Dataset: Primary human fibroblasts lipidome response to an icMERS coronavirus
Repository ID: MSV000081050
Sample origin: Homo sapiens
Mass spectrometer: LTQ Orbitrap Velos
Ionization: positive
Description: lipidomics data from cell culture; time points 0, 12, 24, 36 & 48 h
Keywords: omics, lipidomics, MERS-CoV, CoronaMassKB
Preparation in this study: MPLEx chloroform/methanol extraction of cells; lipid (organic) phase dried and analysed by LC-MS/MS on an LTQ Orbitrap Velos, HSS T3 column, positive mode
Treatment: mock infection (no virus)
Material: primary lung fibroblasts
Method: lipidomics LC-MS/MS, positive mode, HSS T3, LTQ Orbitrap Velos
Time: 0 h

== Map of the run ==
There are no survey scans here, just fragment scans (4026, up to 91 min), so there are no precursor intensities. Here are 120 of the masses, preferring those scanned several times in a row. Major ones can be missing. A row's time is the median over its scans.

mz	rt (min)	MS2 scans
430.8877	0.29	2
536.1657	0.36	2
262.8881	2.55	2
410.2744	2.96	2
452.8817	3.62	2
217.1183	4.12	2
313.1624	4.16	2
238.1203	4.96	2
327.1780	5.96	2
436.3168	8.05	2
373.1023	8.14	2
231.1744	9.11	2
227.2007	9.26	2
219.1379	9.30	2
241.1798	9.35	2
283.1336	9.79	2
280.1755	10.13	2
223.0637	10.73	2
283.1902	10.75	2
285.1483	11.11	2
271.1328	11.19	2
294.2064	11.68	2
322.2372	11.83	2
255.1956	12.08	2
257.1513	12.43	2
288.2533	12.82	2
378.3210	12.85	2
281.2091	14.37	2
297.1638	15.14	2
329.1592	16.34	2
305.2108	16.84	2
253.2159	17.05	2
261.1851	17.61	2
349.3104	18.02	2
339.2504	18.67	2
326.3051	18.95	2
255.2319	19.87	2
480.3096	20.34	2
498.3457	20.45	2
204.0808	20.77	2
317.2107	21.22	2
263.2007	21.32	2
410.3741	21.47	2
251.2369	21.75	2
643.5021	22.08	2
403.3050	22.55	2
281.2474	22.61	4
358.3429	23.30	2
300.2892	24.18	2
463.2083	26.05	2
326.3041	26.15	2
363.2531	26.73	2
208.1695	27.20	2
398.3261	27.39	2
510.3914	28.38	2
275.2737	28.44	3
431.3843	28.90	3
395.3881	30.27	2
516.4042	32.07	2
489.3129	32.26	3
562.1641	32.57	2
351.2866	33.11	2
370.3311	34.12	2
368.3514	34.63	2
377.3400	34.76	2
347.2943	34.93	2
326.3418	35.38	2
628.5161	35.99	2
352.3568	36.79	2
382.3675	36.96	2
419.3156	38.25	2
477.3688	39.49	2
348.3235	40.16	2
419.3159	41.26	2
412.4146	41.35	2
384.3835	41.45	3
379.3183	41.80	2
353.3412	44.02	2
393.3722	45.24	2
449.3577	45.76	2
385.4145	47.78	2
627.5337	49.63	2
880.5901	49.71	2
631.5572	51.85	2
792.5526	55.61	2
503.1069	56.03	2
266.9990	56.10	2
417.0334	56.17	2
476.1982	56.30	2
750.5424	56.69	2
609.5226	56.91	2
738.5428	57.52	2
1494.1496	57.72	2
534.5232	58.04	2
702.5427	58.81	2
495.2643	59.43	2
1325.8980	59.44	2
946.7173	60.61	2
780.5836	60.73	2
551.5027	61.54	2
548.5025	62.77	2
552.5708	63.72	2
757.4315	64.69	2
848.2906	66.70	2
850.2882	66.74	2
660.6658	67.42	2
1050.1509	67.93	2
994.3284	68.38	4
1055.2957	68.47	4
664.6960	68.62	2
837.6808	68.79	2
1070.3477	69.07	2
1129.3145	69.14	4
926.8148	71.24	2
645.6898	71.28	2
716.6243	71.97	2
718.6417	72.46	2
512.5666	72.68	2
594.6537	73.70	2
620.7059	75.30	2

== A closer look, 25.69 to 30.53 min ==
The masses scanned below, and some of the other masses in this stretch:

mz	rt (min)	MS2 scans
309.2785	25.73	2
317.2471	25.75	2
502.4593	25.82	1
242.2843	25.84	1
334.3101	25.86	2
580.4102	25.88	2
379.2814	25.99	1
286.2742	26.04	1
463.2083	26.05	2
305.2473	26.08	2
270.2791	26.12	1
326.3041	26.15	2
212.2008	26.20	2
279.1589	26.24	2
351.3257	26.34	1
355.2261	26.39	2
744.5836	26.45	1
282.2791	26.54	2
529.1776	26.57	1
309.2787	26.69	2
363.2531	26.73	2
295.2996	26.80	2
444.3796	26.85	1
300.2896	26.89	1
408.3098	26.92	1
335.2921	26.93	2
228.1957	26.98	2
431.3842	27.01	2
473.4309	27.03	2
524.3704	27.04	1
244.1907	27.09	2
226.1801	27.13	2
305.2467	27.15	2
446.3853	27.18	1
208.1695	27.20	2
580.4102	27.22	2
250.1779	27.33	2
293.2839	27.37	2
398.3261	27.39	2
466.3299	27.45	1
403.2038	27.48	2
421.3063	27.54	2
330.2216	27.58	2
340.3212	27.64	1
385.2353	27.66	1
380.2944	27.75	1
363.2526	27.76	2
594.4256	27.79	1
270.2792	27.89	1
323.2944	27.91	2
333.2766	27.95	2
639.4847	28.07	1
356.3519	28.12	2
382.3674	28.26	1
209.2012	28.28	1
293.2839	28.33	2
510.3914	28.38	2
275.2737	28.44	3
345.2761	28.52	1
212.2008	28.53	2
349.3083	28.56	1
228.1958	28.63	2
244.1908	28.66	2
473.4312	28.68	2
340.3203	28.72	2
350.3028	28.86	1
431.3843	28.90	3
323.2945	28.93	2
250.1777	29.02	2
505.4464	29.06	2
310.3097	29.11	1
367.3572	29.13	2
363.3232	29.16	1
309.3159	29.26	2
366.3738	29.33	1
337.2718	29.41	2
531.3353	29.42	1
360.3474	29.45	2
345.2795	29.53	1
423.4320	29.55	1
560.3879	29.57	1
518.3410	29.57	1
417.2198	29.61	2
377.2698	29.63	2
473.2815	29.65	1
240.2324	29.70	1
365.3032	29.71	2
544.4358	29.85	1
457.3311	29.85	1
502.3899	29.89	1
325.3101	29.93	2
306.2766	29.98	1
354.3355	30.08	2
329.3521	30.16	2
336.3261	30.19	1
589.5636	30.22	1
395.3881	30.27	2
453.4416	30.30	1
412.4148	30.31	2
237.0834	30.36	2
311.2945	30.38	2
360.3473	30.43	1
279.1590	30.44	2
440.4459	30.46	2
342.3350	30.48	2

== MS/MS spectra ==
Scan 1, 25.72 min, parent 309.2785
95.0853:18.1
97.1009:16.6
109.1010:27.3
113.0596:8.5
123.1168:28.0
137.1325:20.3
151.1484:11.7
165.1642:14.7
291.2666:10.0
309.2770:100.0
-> Composition C20H37O2+; not identified further.

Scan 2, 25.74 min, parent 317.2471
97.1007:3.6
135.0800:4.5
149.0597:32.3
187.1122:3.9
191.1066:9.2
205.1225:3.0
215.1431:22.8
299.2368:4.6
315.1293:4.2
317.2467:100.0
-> Composition C21H33O2+; not identified further.

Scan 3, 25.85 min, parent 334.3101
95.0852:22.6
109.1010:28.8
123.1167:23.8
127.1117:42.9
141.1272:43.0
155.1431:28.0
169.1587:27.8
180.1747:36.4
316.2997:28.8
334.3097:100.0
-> Composition C22H40NO+; not identified further.

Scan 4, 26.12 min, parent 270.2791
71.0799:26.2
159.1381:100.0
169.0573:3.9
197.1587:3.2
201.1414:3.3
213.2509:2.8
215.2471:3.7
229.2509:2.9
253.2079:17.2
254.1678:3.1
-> Tentative composition C17H36NO+. May be an in-source fragment. Much of the strong signal is not assigned to this ion.

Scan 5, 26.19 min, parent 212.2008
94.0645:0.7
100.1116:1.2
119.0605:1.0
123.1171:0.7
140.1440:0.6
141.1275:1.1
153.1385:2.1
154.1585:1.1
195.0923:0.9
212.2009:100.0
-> Ion C13H26NO+, likely [M+H]+ of C13H25NO; structure open.

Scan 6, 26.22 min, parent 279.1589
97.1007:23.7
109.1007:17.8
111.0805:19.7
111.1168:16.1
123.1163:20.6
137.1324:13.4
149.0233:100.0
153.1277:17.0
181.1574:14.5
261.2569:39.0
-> Ion C16H23O4+, likely [M+H]+ of C16H22O4; structure open. Likely class: Benzene and substituted derivatives.
Chance of each structure for C16H22O4 [M+H]+:
  Dibutyl phthalate, CCCCOC(=O)c1ccccc1C(=O)OCCCC: 0.15
  Diisobutyl phthalate, CC(C)COC(=O)c1ccccc1C(=O)OCC(C)C: 0.09
  MEHP, CCCCC(CC)COC(=O)c1ccccc1C(=O)O: 0.05
  other: 0.71

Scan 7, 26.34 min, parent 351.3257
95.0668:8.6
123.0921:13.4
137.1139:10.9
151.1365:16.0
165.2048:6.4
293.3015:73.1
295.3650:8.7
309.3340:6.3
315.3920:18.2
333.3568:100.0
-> Composition C23H43O2+; not identified further. This scan alone may not settle the call. Much of the strong signal is not assigned to this ion.

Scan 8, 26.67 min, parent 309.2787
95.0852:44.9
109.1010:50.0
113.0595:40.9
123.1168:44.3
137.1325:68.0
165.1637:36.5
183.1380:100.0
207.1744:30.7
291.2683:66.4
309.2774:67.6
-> Composition C20H37O2+; not identified further.

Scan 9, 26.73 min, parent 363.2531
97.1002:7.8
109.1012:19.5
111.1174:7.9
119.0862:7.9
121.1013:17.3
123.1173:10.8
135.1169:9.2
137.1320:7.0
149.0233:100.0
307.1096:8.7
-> Ion C22H35O4+, likely [M+H]+ of C22H34O4; structure open. Likely class: Benzene and substituted derivatives.

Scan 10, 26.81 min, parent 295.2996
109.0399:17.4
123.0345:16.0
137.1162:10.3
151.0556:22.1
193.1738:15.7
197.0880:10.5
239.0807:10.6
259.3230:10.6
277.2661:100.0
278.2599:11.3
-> Tentative composition C20H39O+. This scan alone may not settle the call. Much of the strong signal is not assigned to this ion.

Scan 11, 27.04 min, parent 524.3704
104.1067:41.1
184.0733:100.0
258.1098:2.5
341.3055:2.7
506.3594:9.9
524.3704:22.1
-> Fragments are those of a lysophosphatidylcholine. Mass fits LPC 18:0, C26H54NO7P, as [M+H]+.

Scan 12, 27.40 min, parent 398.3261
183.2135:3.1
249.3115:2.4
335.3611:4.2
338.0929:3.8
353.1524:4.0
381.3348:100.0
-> Composition C23H44NO4+; not identified further. This scan alone may not settle the call. Much of the strong signal is not assigned to this ion.

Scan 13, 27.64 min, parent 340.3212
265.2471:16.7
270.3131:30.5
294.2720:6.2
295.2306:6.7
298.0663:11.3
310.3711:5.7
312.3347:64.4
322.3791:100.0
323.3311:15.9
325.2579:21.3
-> Tentative composition C21H42NO2+. This scan alone may not settle the call.

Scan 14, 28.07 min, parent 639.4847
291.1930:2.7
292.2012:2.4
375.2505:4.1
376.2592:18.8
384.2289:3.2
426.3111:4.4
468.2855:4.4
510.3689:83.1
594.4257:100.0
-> Precursor loses C2H7N to 594.4257. Tentative formulas, best first: C38H63N4O4+, score 0.09.

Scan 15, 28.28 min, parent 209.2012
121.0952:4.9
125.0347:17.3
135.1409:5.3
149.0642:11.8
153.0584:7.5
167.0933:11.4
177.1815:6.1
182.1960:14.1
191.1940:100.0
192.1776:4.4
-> Tentative composition C13H25N2+. This spectrum alone may not be enough to confirm it.

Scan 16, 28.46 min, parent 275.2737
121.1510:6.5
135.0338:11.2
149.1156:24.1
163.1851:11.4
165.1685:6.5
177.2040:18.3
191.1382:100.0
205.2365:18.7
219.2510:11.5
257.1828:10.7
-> Composition C20H35+; not identified further. This scan alone may not settle the call. Much of the strong signal is not assigned to this ion.

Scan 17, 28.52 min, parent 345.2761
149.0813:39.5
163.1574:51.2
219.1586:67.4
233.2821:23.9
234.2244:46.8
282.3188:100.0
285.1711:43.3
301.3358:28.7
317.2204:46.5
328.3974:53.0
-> Tentative composition C21H38NaO2+. Another ion of the same compound would help confirm this. Much of the strong signal is not assigned to this ion.

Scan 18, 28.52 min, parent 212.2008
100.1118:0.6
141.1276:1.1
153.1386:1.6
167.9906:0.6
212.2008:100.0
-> Ion C13H26NO+, likely [M+H]+ of C13H25NO; structure open.

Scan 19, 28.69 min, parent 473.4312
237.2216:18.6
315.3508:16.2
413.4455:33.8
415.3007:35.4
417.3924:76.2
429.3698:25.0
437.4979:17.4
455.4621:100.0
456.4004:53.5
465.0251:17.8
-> Tentative composition C27H57N2O4+.

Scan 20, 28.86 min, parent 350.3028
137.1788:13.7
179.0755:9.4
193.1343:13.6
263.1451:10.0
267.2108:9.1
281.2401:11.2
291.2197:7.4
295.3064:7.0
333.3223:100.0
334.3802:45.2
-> Composition C20H41NNaO2+; not identified further. Another ion of the same compound would help confirm this.

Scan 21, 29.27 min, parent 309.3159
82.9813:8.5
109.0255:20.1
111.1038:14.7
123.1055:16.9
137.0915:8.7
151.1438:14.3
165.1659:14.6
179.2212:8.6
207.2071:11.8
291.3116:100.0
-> Composition C21H41O+; not identified further. This scan alone may not settle the call. Much of the strong signal is not assigned to this ion.

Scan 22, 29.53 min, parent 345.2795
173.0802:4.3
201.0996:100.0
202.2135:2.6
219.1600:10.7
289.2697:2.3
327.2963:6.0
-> Tentative composition C23H37O2+. This scan alone may not settle the call. Much of the strong signal is not assigned to this ion.

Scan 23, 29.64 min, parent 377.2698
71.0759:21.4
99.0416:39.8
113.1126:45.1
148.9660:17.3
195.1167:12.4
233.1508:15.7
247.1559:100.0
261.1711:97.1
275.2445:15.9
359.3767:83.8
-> Tentative composition C23H37O4+. This scan alone may not settle the call.

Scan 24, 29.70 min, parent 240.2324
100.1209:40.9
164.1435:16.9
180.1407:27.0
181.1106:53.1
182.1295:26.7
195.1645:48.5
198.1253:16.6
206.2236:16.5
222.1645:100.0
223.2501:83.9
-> No annotation.

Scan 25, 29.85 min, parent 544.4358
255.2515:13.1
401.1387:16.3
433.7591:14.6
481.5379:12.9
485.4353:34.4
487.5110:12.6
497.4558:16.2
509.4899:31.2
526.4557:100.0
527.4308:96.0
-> Tentative composition C34H58NO4+. Much of the strong signal is not assigned to this ion.

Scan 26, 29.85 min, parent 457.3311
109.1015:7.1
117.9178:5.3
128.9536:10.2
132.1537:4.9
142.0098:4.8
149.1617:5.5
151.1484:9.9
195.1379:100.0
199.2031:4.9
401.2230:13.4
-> Low-mass fragments fit 151.1484 C11H19+, 109.1015 C8H13+. Tentative formulas, best first: C29H45O4+, score 0.38.

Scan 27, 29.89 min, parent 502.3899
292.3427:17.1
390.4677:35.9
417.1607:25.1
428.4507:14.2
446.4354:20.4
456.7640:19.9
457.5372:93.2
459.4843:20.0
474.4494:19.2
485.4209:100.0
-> Tentative composition C31H52NO4+. This scan alone may not settle the call. Much of the strong signal is not assigned to this ion.

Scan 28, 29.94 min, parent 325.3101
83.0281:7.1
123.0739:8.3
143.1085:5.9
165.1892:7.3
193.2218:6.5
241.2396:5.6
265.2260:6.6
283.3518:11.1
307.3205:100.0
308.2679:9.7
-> Composition C21H41O2+; not identified further. This scan alone may not settle the call. Much of the strong signal is not assigned to this ion.

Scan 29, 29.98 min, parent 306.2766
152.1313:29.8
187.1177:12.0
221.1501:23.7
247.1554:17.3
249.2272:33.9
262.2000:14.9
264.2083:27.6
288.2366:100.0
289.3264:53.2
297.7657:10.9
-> Tentative composition C18H37NNaO+. Another ion of the same compound would help confirm this. Much of the strong signal is not assigned to this ion.

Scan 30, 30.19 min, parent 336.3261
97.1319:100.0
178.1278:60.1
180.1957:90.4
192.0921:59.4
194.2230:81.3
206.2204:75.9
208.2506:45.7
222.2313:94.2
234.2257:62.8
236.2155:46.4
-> Composition C22H42NO+; not identified further. This scan alone may not settle the call.

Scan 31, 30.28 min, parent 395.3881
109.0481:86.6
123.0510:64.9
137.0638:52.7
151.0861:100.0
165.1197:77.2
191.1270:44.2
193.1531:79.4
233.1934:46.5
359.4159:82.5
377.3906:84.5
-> Composition C26H51O2+; not identified further. This scan alone may not settle the call. Much of the strong signal is not assigned to this ion.

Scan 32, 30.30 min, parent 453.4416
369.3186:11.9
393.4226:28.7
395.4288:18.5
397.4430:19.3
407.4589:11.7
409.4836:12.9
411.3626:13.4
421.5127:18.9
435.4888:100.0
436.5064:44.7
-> Tentative composition C28H57N2O2+. This scan alone may not settle the call. Much of the strong signal is not assigned to this ion.

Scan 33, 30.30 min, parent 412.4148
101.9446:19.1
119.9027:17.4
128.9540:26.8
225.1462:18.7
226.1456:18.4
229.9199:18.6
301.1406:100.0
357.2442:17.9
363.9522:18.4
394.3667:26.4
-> Tentative composition C26H54NO2+. This scan alone may not settle the call. Much of the strong signal is not assigned to this ion.

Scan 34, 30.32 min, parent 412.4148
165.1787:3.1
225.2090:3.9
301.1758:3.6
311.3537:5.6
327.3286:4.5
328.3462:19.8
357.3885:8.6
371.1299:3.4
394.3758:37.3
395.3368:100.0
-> Tentative composition C26H54NO2+. This scan alone may not settle the call. Much of the strong signal is not assigned to this ion.

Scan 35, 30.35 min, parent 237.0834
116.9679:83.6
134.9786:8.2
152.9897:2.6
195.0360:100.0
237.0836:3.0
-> Likely inorganic or metal-containing ion.

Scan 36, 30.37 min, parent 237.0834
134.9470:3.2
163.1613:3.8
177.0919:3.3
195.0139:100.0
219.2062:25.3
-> Likely inorganic or metal-containing ion. This scan alone may not settle the call.

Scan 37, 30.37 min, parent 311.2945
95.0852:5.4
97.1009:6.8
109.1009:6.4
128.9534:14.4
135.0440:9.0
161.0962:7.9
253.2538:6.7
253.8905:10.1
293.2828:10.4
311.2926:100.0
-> Precursor loses H2O to 293.2828. Ion C20H39O2+, likely [M+H]+ of C20H38O2; structure open.

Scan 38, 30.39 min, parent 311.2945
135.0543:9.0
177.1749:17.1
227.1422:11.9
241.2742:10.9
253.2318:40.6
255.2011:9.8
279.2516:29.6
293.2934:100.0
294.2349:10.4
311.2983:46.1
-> Tentative composition C20H39O2+. This scan alone may not settle the call. Much of the strong signal is not assigned to this ion.

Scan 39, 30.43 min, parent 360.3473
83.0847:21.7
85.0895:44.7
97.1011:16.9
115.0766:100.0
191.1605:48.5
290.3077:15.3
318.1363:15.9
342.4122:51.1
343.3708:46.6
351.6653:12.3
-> Tentative composition C21H46NO3+.

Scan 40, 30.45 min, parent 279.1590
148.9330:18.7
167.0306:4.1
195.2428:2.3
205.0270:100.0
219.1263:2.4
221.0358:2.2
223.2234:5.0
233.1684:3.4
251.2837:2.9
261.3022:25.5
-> Composition C16H23O4+; not identified further. This scan alone may not settle the call. Much of the strong signal is not assigned to this ion.

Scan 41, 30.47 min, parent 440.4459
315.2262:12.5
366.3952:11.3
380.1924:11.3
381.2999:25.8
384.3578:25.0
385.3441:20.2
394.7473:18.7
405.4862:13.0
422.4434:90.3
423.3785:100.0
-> Tentative composition C28H58NO2+. Much of the strong signal is not assigned to this ion.

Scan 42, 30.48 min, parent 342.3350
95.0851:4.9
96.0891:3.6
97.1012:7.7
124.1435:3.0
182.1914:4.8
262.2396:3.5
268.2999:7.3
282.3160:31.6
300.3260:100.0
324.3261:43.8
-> Tentative composition C21H44NO2+.

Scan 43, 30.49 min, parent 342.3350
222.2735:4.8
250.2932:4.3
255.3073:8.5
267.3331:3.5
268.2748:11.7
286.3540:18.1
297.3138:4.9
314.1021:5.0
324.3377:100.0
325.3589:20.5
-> Tentative composition C21H44NO2+. This scan alone may not settle the call. Much of the strong signal is not assigned to this ion.

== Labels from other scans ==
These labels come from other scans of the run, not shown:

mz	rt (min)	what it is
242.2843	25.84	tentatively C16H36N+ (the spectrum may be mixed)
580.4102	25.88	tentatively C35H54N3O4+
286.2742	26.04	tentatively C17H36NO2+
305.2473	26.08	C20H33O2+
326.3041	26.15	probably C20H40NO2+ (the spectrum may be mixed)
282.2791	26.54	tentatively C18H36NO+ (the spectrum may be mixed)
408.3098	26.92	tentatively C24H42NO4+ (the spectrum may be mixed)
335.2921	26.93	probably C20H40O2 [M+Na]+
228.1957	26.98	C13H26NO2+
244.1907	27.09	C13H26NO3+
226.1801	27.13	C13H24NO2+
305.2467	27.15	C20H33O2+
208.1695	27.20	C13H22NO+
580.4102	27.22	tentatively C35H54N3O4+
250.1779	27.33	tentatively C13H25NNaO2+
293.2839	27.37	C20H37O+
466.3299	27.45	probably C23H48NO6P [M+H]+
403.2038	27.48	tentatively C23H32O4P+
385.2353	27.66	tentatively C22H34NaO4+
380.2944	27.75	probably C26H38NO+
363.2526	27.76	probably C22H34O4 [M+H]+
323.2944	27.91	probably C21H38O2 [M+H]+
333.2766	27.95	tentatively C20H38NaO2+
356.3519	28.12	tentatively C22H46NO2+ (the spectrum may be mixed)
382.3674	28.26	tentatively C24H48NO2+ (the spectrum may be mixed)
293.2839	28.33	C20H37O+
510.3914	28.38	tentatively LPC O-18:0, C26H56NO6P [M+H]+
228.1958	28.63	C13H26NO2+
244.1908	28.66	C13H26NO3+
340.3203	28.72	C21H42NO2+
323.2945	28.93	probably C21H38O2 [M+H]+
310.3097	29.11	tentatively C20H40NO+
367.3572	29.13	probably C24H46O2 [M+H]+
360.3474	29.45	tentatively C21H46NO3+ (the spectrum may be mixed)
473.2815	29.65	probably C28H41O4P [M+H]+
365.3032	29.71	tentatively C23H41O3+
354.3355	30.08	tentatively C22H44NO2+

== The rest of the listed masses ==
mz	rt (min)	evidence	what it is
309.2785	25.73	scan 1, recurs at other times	C20H37O2+ (perhaps background, or a peak's tail)
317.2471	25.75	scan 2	C21H33O2+
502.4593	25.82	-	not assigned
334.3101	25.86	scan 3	C22H40NO+
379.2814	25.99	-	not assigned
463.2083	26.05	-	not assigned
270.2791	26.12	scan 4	tentatively C17H36NO+ (the spectrum may be mixed)
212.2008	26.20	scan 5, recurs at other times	probably C13H25NO [M+H]+ (perhaps background, or a peak's tail)
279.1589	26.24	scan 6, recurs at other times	probably C16H22O4 [M+H]+ (perhaps background, or a peak's tail)
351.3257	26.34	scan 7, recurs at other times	probably C23H43O2+ (the spectrum may be mixed) (perhaps background, or a peak's tail)
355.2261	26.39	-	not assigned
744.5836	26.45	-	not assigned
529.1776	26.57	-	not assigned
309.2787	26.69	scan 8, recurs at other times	C20H37O2+ (perhaps background, or a peak's tail)
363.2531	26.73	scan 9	probably C22H34O4 [M+H]+
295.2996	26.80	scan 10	tentatively C20H39O+ (the spectrum may be mixed)
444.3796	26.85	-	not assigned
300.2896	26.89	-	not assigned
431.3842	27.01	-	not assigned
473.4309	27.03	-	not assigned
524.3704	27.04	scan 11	LPC 18:0, C26H54NO7P [M+H]+
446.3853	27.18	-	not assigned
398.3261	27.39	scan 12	probably C23H44NO4+ (the spectrum may be mixed)
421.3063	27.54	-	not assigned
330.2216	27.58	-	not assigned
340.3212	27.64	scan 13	tentatively C21H42NO2+
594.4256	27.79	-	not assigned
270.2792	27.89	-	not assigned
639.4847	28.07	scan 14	not assigned
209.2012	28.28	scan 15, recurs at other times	tentatively C13H25N2+ (perhaps background, or a peak's tail)
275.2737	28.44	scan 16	probably C20H35+ (the spectrum may be mixed)
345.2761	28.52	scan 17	tentatively C21H38NaO2+ (the spectrum may be mixed)
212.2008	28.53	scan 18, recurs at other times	probably C13H25NO [M+H]+ (perhaps background, or a peak's tail)
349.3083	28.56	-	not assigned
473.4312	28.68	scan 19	tentatively C27H57N2O4+
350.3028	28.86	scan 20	probably C20H41NNaO2+
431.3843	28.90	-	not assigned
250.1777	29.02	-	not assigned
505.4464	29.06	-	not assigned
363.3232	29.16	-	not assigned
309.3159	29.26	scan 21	probably C21H41O+ (the spectrum may be mixed)
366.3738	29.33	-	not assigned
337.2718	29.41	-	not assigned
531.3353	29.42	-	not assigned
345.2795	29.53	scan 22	tentatively C23H37O2+ (the spectrum may be mixed)
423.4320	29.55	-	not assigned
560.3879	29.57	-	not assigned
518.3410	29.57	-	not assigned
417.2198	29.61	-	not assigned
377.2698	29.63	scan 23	tentatively C23H37O4+
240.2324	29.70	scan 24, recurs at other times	not assigned (perhaps background, or a peak's tail)
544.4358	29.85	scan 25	tentatively C34H58NO4+ (the spectrum may be mixed)
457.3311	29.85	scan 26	not assigned
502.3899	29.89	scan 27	tentatively C31H52NO4+ (the spectrum may be mixed)
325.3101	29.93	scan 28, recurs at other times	probably C21H41O2+ (the spectrum may be mixed) (perhaps background, or a peak's tail)
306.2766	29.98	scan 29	tentatively C18H37NNaO+ (the spectrum may be mixed)
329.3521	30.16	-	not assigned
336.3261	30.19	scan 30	probably C22H42NO+
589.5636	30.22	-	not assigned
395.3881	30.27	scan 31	probably C26H51O2+ (the spectrum may be mixed)
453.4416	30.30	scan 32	tentatively C28H57N2O2+ (the spectrum may be mixed)
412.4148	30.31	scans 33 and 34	tentatively C26H54NO2+ (the spectrum may be mixed)
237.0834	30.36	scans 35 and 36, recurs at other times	probably an inorganic or metal-containing ion (perhaps background, or a peak's tail)
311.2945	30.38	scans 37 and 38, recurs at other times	probably C20H38O2 [M+H]+ (perhaps background, or a peak's tail)
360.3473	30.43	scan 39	tentatively C21H46NO3+
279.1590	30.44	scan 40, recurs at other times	probably C16H23O4+ (the spectrum may be mixed) (perhaps background, or a peak's tail)
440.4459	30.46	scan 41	tentatively C28H58NO2+ (the spectrum may be mixed)
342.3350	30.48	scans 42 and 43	tentatively C21H44NO2+